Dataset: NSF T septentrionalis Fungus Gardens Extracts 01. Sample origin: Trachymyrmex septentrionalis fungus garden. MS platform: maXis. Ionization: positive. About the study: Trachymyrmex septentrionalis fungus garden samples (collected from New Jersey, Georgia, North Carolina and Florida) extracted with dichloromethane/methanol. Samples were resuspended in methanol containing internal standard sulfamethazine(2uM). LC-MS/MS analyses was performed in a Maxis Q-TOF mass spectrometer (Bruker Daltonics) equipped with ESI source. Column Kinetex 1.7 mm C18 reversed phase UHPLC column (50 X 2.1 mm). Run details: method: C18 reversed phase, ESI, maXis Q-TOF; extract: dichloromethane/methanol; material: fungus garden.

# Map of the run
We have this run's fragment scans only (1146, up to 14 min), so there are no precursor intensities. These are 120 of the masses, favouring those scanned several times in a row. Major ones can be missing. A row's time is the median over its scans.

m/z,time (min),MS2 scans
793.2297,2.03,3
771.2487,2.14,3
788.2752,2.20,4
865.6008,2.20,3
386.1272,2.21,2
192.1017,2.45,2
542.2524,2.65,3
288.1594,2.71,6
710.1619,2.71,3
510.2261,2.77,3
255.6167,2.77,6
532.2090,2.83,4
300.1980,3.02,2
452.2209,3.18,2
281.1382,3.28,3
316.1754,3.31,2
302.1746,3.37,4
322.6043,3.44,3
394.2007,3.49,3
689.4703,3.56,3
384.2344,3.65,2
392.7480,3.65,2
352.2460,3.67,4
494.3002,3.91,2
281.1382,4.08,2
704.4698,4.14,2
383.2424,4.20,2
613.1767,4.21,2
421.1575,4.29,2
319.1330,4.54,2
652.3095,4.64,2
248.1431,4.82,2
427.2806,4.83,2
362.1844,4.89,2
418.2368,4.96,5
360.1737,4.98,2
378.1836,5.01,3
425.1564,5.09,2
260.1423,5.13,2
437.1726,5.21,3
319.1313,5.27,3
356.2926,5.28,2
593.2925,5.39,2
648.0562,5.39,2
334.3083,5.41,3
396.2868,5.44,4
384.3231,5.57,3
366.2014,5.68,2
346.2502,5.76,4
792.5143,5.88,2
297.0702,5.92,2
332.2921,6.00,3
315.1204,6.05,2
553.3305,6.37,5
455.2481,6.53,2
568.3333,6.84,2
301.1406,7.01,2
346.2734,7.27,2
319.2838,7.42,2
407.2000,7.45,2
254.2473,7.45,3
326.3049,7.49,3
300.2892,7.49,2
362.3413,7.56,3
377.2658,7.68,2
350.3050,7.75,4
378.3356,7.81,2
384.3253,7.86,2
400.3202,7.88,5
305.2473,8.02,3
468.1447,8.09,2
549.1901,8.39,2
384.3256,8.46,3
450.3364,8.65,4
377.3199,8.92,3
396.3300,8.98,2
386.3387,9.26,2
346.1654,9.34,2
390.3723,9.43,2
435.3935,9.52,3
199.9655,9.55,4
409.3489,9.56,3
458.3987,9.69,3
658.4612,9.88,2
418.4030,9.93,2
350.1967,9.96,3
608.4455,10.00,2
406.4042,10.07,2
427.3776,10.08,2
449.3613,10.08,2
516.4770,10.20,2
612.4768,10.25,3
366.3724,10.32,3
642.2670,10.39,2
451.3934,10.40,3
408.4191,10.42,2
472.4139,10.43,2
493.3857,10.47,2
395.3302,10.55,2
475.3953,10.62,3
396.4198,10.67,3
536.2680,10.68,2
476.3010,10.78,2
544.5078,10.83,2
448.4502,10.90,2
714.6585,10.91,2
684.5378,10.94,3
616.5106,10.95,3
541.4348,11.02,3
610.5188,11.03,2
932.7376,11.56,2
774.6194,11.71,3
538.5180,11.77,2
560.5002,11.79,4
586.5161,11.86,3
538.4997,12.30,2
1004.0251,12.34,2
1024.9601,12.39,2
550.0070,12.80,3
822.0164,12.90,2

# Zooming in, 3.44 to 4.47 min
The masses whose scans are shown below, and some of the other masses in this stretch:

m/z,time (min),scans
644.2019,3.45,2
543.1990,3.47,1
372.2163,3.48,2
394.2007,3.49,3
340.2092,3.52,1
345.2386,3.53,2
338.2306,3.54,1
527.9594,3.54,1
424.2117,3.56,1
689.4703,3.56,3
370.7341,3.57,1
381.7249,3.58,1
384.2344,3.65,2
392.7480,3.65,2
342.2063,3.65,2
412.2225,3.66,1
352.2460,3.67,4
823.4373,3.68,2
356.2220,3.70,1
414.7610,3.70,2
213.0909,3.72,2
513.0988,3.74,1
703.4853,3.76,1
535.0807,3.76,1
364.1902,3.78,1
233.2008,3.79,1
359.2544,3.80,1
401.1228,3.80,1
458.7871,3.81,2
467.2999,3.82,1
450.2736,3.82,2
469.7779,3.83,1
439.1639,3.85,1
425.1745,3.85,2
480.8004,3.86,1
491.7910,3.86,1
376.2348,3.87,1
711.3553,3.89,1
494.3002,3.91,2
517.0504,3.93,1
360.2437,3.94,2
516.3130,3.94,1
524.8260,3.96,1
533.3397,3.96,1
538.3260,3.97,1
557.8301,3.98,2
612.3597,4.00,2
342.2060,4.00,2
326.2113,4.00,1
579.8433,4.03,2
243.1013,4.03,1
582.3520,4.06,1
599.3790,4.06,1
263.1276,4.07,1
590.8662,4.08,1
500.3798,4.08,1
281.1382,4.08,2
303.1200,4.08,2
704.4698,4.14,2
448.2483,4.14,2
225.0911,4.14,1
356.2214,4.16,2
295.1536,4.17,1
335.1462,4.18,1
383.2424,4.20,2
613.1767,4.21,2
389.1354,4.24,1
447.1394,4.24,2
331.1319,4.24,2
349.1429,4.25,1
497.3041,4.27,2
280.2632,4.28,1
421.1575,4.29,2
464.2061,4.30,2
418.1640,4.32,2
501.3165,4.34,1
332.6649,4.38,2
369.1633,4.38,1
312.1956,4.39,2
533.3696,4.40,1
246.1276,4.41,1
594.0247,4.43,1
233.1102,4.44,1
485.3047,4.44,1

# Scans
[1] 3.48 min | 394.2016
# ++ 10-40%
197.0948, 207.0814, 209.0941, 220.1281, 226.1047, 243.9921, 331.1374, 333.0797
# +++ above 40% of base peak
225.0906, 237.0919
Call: Ion formula probably C24H28NO4+. A better scan would help confirm this.
Annotated peaks: 225.0906 C15H13O2+ loss of C9H15NO2; 237.0919 C16H13O2+ loss of C8H15NO2

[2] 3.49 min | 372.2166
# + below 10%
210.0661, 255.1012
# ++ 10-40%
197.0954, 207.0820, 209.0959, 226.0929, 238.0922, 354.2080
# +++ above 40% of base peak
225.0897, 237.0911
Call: Ion formula probably C22H30NO4+.

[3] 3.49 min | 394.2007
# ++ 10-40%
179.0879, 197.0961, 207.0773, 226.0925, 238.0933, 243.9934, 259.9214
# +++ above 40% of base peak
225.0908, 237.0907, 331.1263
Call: Ion formula probably C24H28NO4+.
Annotated peaks: 197.0961 C14H13O+ loss of C10H15NO3; 225.0908 C15H13O2+ loss of C9H15NO2; 237.0907 C16H13O2+ loss of C8H15NO2

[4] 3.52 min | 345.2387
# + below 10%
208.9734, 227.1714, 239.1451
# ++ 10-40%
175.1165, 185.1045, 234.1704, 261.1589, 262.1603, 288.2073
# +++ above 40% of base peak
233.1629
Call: Candidate ion formulas, none certain: C17H33N2O5+, score 0.09. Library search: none.

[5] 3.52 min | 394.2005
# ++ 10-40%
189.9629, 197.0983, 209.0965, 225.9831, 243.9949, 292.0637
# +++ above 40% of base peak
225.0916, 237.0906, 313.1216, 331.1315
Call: Ion formula probably C24H28NO4+.
Annotated peaks: 209.0965 C15H13O+ loss of C9H15NO3; 225.0916 C15H13O2+ loss of C9H15NO2; 237.0906 C16H13O2+ loss of C8H15NO2; 313.1216 C22H17O2+; 331.1315 C22H19O3+

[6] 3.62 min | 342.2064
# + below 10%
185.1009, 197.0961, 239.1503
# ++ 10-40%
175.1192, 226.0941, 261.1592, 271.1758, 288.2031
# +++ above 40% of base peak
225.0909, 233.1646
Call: Ion formula probably C21H28NO3+. A better scan would help confirm this. Much of the strong signal is not assigned to this ion.

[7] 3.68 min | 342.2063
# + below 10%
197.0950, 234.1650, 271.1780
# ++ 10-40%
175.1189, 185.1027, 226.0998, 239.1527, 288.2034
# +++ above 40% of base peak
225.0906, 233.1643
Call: Ion formula probably C21H28NO3+. A better scan would help confirm this.

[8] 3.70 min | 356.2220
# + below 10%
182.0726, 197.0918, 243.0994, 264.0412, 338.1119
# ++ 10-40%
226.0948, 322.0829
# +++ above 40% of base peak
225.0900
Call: Ion formula probably C22H30NO3+.
Annotated peaks: 225.0900 C15H13O2+ loss of C7H17NO

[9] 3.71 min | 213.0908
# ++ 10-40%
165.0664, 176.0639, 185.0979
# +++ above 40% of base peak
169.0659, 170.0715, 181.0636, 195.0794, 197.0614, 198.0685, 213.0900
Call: Ion formula probably C14H13O2+. The call may need more than this one scan.

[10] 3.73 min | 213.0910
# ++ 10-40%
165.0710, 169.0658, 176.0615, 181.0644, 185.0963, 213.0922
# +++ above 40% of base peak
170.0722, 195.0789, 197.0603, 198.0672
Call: Likely formula C14H12O2 ([M+H]+, ion C14H13O2+).
Annotated peaks: 170.0722 C12H10O+•; 176.0615 C14H8+•; 181.0644 C13H9O+ loss of CH4O; 185.0963 C13H13O+ loss of CO; 197.0603 C13H9O2+ loss of CH4; 198.0672 C13H10O2+•; 213.0922 C14H13O2+ precursor

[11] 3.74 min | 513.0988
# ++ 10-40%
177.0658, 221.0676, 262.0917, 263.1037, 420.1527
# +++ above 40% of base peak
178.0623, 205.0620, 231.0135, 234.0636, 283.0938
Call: Candidate ion formulas, none certain: C17H23N4NaO11P+, score 0.48. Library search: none.

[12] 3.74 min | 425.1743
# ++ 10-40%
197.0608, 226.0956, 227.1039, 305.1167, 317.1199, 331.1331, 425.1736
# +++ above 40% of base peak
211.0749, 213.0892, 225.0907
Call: The ion is C28H25O4+.
Annotated peaks: 211.0749 C14H11O2+; 225.0907 C15H13O2+; 305.1167 C20H17O3+ loss of C8H8O; 331.1331 C22H19O3+ loss of C6H6O; 425.1736 C28H25O4+ precursor

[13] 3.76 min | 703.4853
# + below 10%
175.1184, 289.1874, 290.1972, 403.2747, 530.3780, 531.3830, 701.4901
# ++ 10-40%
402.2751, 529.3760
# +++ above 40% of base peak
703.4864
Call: Ion formula probably C36H63N8O6+.
Annotated peaks: 175.1184 C6H15N4O2+; 402.2751 C23H36N3O3+; 530.3780 C25H50N6O6+•; 703.4864 C36H63N8O6+ precursor
Candidates for C36H62N8O6 [M+H]+, with the chance of each: CCC(C)C(C(=O)NC(CCCN=C(N)N)C(=O)O)N(C)C(=O)C(CC(C)C)NC(=O)C(Cc1ccccc1)NC(=O)C(CC(C)C)N(C)C (0.16); not listed (0.84)

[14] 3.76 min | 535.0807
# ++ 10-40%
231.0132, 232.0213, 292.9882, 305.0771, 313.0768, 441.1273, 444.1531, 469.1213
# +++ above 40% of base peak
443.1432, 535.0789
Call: Candidate ion formulas, none certain: C21H24N2NaO9S2+, score 0.16. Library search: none.

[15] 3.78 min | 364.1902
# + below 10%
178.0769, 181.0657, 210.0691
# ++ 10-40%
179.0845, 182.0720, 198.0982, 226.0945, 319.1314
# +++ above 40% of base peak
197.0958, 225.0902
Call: The ion is C23H26NO3+.
Annotated peaks: 179.0845 C14H11+ loss of C9H15NO3; 182.0720 C13H10O+•; 197.0958 C14H13O+ loss of C9H13NO2; 225.0902 C15H13O2+ loss of C8H13NO; 319.1314 C21H19O3+ loss of C2H7N

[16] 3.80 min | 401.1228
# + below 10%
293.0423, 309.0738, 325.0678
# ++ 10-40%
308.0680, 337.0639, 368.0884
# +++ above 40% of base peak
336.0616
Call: Likely formula C21H20O8 ([M+H]+, ion C21H21O8+). Class: Naphthacenes.
Annotated peaks: 308.0680 C18H12O5+•; 336.0616 C19H12O6+•; 368.0884 C20H16O7+•
Candidates for C21H20O8 [M+H]+, with the chance of each: COc1cc(O)c2c(c1)C(=O)c1cc3c(c(O)c1C2=O)CC(OC)C(C)(O)C3O (0.20); not listed (0.80)

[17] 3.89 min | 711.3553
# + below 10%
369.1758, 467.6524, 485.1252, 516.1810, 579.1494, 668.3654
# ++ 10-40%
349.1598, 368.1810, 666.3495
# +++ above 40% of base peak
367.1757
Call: Level 4: C39H44F2N8O3 | [M+H]+.
Annotated peaks: 367.1757 C20H23N4O3+; 485.1252 C24H15F2N8O2+

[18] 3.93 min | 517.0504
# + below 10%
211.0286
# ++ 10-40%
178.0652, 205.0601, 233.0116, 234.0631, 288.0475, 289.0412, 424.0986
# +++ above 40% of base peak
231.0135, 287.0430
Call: Likely formula C20H21ClN2O8S2 ([M+H]+, ion C20H22ClN2O8S2+).
Annotated peaks: 178.0652 C13H8N+; 205.0601 C10H9N2O3+; 234.0631 C11H10N2O4+•
Candidates for C20H21ClN2O8S2 [M+H]+, with the chance of each: COc1ccc(C2SSC34CC5(O)C(Cl)C=CC(O)C5ON3C(=O)C2NC4=O)c(O)c1OC (0.41); COc1cc(C2SSC34CC5(O)C(Cl)C=CC(O)C5ON3C(=O)C2NC4=O)cc(O)c1OC (0.07); COc1cc(OC)c(O)c(C2SSC34CC5(O)C(Cl)C=CC(O)C5ON3C(=O)C2NC4=O)c1 (0.06); not listed (0.46)

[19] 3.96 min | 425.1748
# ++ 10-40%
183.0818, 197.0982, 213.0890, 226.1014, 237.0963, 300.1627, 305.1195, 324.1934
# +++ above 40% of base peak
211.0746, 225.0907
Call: Likely formula C28H24O4 ([M+H]+, ion C28H25O4+).

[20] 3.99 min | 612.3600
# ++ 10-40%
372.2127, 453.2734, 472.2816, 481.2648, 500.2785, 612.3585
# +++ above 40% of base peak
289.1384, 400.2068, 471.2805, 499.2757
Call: Likely formula C29H49N5O9 ([M+H]+, ion C29H50N5O9+).
Annotated peaks: 289.1384 C12H21N2O6+; 372.2127 C17H30N3O6+; 400.2068 C18H30N3O7+; 453.2734 C27H37N2O4+; 471.2805 C22H39N4O7+ loss of C7H11NO2; 481.2648 C23H37N4O7+ loss of C6H13NO2; 499.2757 C23H39N4O8+ loss of C6H11NO; 612.3585 C29H50N5O9+ precursor

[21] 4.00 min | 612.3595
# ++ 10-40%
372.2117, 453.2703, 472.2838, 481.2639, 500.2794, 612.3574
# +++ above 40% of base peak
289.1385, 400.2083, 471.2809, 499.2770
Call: Likely formula C29H49N5O9 ([M+H]+, ion C29H50N5O9+). Class: Peptidomimetics.
Annotated peaks: 289.1385 C12H21N2O6+; 372.2117 C17H30N3O6+; 400.2083 C18H30N3O7+; 453.2703 C22H37N4O6+ loss of C7H13NO3; 471.2809 C22H39N4O7+ loss of C7H11NO2; 481.2639 C23H37N4O7+ loss of C6H13NO2; 499.2770 C23H39N4O8+ loss of C6H11NO; 612.3574 C29H50N5O9+ precursor

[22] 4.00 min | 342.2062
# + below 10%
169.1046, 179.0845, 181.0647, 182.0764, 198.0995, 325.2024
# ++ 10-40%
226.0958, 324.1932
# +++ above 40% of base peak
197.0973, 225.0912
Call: The ion is C21H28NO3+.

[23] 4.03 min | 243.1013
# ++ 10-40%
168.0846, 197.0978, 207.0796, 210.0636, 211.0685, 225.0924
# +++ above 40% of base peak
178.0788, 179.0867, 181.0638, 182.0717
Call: The ion is C15H15O3+.

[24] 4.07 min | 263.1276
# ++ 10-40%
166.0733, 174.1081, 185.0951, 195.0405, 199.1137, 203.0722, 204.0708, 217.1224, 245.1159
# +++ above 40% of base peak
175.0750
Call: The ion is C15H19O4+.

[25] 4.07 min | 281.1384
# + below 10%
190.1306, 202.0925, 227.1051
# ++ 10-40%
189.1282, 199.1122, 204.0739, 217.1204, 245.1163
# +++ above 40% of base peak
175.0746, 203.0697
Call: Ion formula probably C15H21O5+. This ion alone may not settle the call.
Annotated peaks: 175.0746 C11H11O2+ loss of C4H10O3; 189.1282 C13H17O+ loss of C2H4O4; 199.1122 C14H15O+; 203.0697 C12H11O3+; 245.1163 C15H17O3+ loss of 2 H2O

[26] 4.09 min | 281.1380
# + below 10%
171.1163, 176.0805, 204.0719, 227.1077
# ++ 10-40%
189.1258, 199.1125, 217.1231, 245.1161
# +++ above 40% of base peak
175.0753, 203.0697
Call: Likely formula C15H20O5 ([M+H]+, ion C15H21O5+).
Annotated peaks: 171.1163 C13H15+ loss of C2H6O5; 175.0753 C11H11O2+ loss of C4H10O3; 199.1125 C14H15O+; 203.0697 C12H11O3+; 217.1231 C14H17O2+ loss of CH2O2 + H2O; 245.1161 C15H17O3+ loss of 2 H2O
Candidates for C15H20O5 [M+H]+, with the chance of each: Koningic acid, CC(C)C1CCC2(CO2)C2C(=O)OCC(C(=O)O)=CC12 (0.45); CC(C)C1CCC2=C(C(=O)OC2)C1C=C(CO)C(=O)O (0.35); not listed (0.20)

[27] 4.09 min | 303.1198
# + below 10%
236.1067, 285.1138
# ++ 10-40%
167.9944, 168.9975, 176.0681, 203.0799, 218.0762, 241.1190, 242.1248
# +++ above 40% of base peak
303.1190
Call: Elutes with scan 26, and the two masses fit one molecule, C15H20O5, as [M+H]+ there and [M+Na]+ here. The ion is then C15H20NaO5+.

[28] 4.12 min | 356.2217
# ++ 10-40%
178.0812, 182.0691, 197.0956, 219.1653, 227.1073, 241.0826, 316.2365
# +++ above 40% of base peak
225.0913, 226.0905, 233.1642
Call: Ion formula probably C22H30NO3+. Much of the strong signal is not assigned to this ion.

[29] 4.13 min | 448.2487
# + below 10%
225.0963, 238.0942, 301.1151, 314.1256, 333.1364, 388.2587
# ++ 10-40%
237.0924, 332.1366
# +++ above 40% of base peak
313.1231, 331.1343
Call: Ion formula probably C28H34NO4+.

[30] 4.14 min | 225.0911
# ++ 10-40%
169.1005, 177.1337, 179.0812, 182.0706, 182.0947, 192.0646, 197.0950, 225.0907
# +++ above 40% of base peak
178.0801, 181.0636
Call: Ion formula probably C15H13O2+.

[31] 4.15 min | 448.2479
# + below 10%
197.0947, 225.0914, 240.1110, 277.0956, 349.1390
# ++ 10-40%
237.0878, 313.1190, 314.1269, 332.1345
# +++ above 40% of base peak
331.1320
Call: Ion formula probably C28H34NO4+.
Annotated peaks: 225.0914 C15H13O2+; 331.1320 C22H19O3+ loss of C6H15NO

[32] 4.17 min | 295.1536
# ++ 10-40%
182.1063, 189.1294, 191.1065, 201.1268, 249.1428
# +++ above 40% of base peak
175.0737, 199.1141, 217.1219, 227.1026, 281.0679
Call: Ion formula probably C16H23O5+. Much of the strong signal is not assigned to this ion.

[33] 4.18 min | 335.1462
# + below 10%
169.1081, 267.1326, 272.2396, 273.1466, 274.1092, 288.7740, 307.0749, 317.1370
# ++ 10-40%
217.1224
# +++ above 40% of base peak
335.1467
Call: Ion formula probably C16H24NaO6+.

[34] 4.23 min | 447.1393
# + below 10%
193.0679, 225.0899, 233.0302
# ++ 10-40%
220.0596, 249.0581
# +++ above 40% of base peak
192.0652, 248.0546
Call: Likely formula C21H22N2O9 ([M+H]+, ion C21H23N2O9+).
Annotated peaks: 192.0652 C10H10NO3+; 220.0596 C11H10NO4+; 225.0899 C15H13O2+; 248.0546 C12H10NO5+ loss of C9H13NO4

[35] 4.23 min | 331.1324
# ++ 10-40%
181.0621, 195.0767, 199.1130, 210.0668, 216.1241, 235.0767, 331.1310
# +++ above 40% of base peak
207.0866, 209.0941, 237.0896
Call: Ion formula probably C22H19O3+. Much of the strong signal is not assigned to this ion.

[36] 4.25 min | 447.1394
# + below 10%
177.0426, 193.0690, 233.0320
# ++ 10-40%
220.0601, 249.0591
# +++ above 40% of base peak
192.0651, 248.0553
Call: Likely formula C21H22N2O9 ([M+H]+, ion C21H23N2O9+). Class: Coumarins and derivatives.
Annotated peaks: 192.0651 C10H10NO3+; 220.0601 C11H10NO4+; 248.0553 C12H10NO5+ loss of C9H13NO4

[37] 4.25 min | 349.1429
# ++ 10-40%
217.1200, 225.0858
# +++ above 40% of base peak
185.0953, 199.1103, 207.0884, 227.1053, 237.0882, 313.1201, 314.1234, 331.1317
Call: The ion is C22H21O4+. A better scan would help confirm this. Much of the strong signal is not assigned to this ion.

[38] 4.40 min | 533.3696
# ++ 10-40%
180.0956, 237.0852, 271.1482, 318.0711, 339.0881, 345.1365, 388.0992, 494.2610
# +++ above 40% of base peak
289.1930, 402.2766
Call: Formula: undetermined. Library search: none.

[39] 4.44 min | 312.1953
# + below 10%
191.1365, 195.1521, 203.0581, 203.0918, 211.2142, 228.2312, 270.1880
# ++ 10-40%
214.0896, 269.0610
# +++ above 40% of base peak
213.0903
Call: Ion formula probably C20H26NO2+.
Annotated peaks: 213.0903 C14H13O2+ loss of C6H13N

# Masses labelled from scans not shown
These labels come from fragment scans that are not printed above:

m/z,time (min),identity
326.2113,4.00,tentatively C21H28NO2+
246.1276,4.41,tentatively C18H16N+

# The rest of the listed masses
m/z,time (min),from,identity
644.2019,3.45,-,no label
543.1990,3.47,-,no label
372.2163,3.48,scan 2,tentatively C22H30NO4+
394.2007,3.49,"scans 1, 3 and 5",tentatively C24H28NO4+
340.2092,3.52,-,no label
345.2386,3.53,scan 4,no label
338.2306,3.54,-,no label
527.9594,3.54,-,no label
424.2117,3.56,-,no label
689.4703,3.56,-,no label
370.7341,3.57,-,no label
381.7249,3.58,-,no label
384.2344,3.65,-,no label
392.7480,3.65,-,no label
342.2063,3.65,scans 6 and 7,tentatively C21H28NO3+ (the spectrum may be mixed)
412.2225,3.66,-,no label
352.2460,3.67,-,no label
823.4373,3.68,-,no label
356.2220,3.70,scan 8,tentatively C22H30NO3+
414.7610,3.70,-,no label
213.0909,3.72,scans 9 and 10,probably C14H12O2 [M+H]+
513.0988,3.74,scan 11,no label
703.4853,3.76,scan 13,tentatively C36H63N8O6+
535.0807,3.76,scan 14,no label
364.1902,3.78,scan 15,C23H26NO3+
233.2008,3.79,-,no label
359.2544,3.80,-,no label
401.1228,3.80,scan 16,probably C21H20O8 [M+H]+
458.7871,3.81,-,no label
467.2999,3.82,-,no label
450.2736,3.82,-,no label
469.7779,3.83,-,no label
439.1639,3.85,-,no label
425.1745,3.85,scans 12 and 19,probably C28H24O4 [M+H]+
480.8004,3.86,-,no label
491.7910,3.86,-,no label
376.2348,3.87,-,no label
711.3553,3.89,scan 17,probably C39H44F2N8O3 [M+H]+
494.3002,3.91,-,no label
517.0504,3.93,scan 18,probably C20H21ClN2O8S2 [M+H]+
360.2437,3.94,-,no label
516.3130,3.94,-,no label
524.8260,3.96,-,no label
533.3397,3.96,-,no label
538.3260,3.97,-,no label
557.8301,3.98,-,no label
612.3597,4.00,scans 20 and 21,probably C29H49N5O9 [M+H]+
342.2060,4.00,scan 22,probably C21H28NO3+
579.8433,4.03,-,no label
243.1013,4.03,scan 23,probably C15H15O3+
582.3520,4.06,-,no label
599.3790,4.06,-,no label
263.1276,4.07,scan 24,probably C15H19O4+
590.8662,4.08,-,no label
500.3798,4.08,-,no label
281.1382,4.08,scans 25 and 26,probably C15H20O5 [M+H]+
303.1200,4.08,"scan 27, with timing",probably [M+Na]+ of the molecule that gives 281.1382 (C15H20O5)
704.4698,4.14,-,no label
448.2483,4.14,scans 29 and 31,tentatively C28H34NO4+
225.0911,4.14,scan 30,tentatively C15H13O2+
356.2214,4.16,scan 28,tentatively C22H30NO3+ (the spectrum may be mixed)
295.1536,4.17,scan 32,tentatively C16H23O5+ (the spectrum may be mixed)
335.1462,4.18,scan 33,tentatively C16H24NaO6+
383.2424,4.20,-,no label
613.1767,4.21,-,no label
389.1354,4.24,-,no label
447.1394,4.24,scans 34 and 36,probably C21H22N2O9 [M+H]+
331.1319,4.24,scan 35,tentatively C22H19O3+ (the spectrum may be mixed)
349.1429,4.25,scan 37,probably C22H21O4+ (the spectrum may be mixed)
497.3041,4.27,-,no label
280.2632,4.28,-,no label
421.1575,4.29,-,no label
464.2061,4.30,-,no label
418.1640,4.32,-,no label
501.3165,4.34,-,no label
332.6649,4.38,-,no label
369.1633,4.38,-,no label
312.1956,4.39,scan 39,tentatively C20H26NO2+
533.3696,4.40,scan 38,no label
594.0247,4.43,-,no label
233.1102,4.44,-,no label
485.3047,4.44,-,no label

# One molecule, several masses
- At 4.08 min, 2 masses probably come from one molecule, C15H20O5: 281.1382 [M+H]+ and 303.1200 [M+Na]+.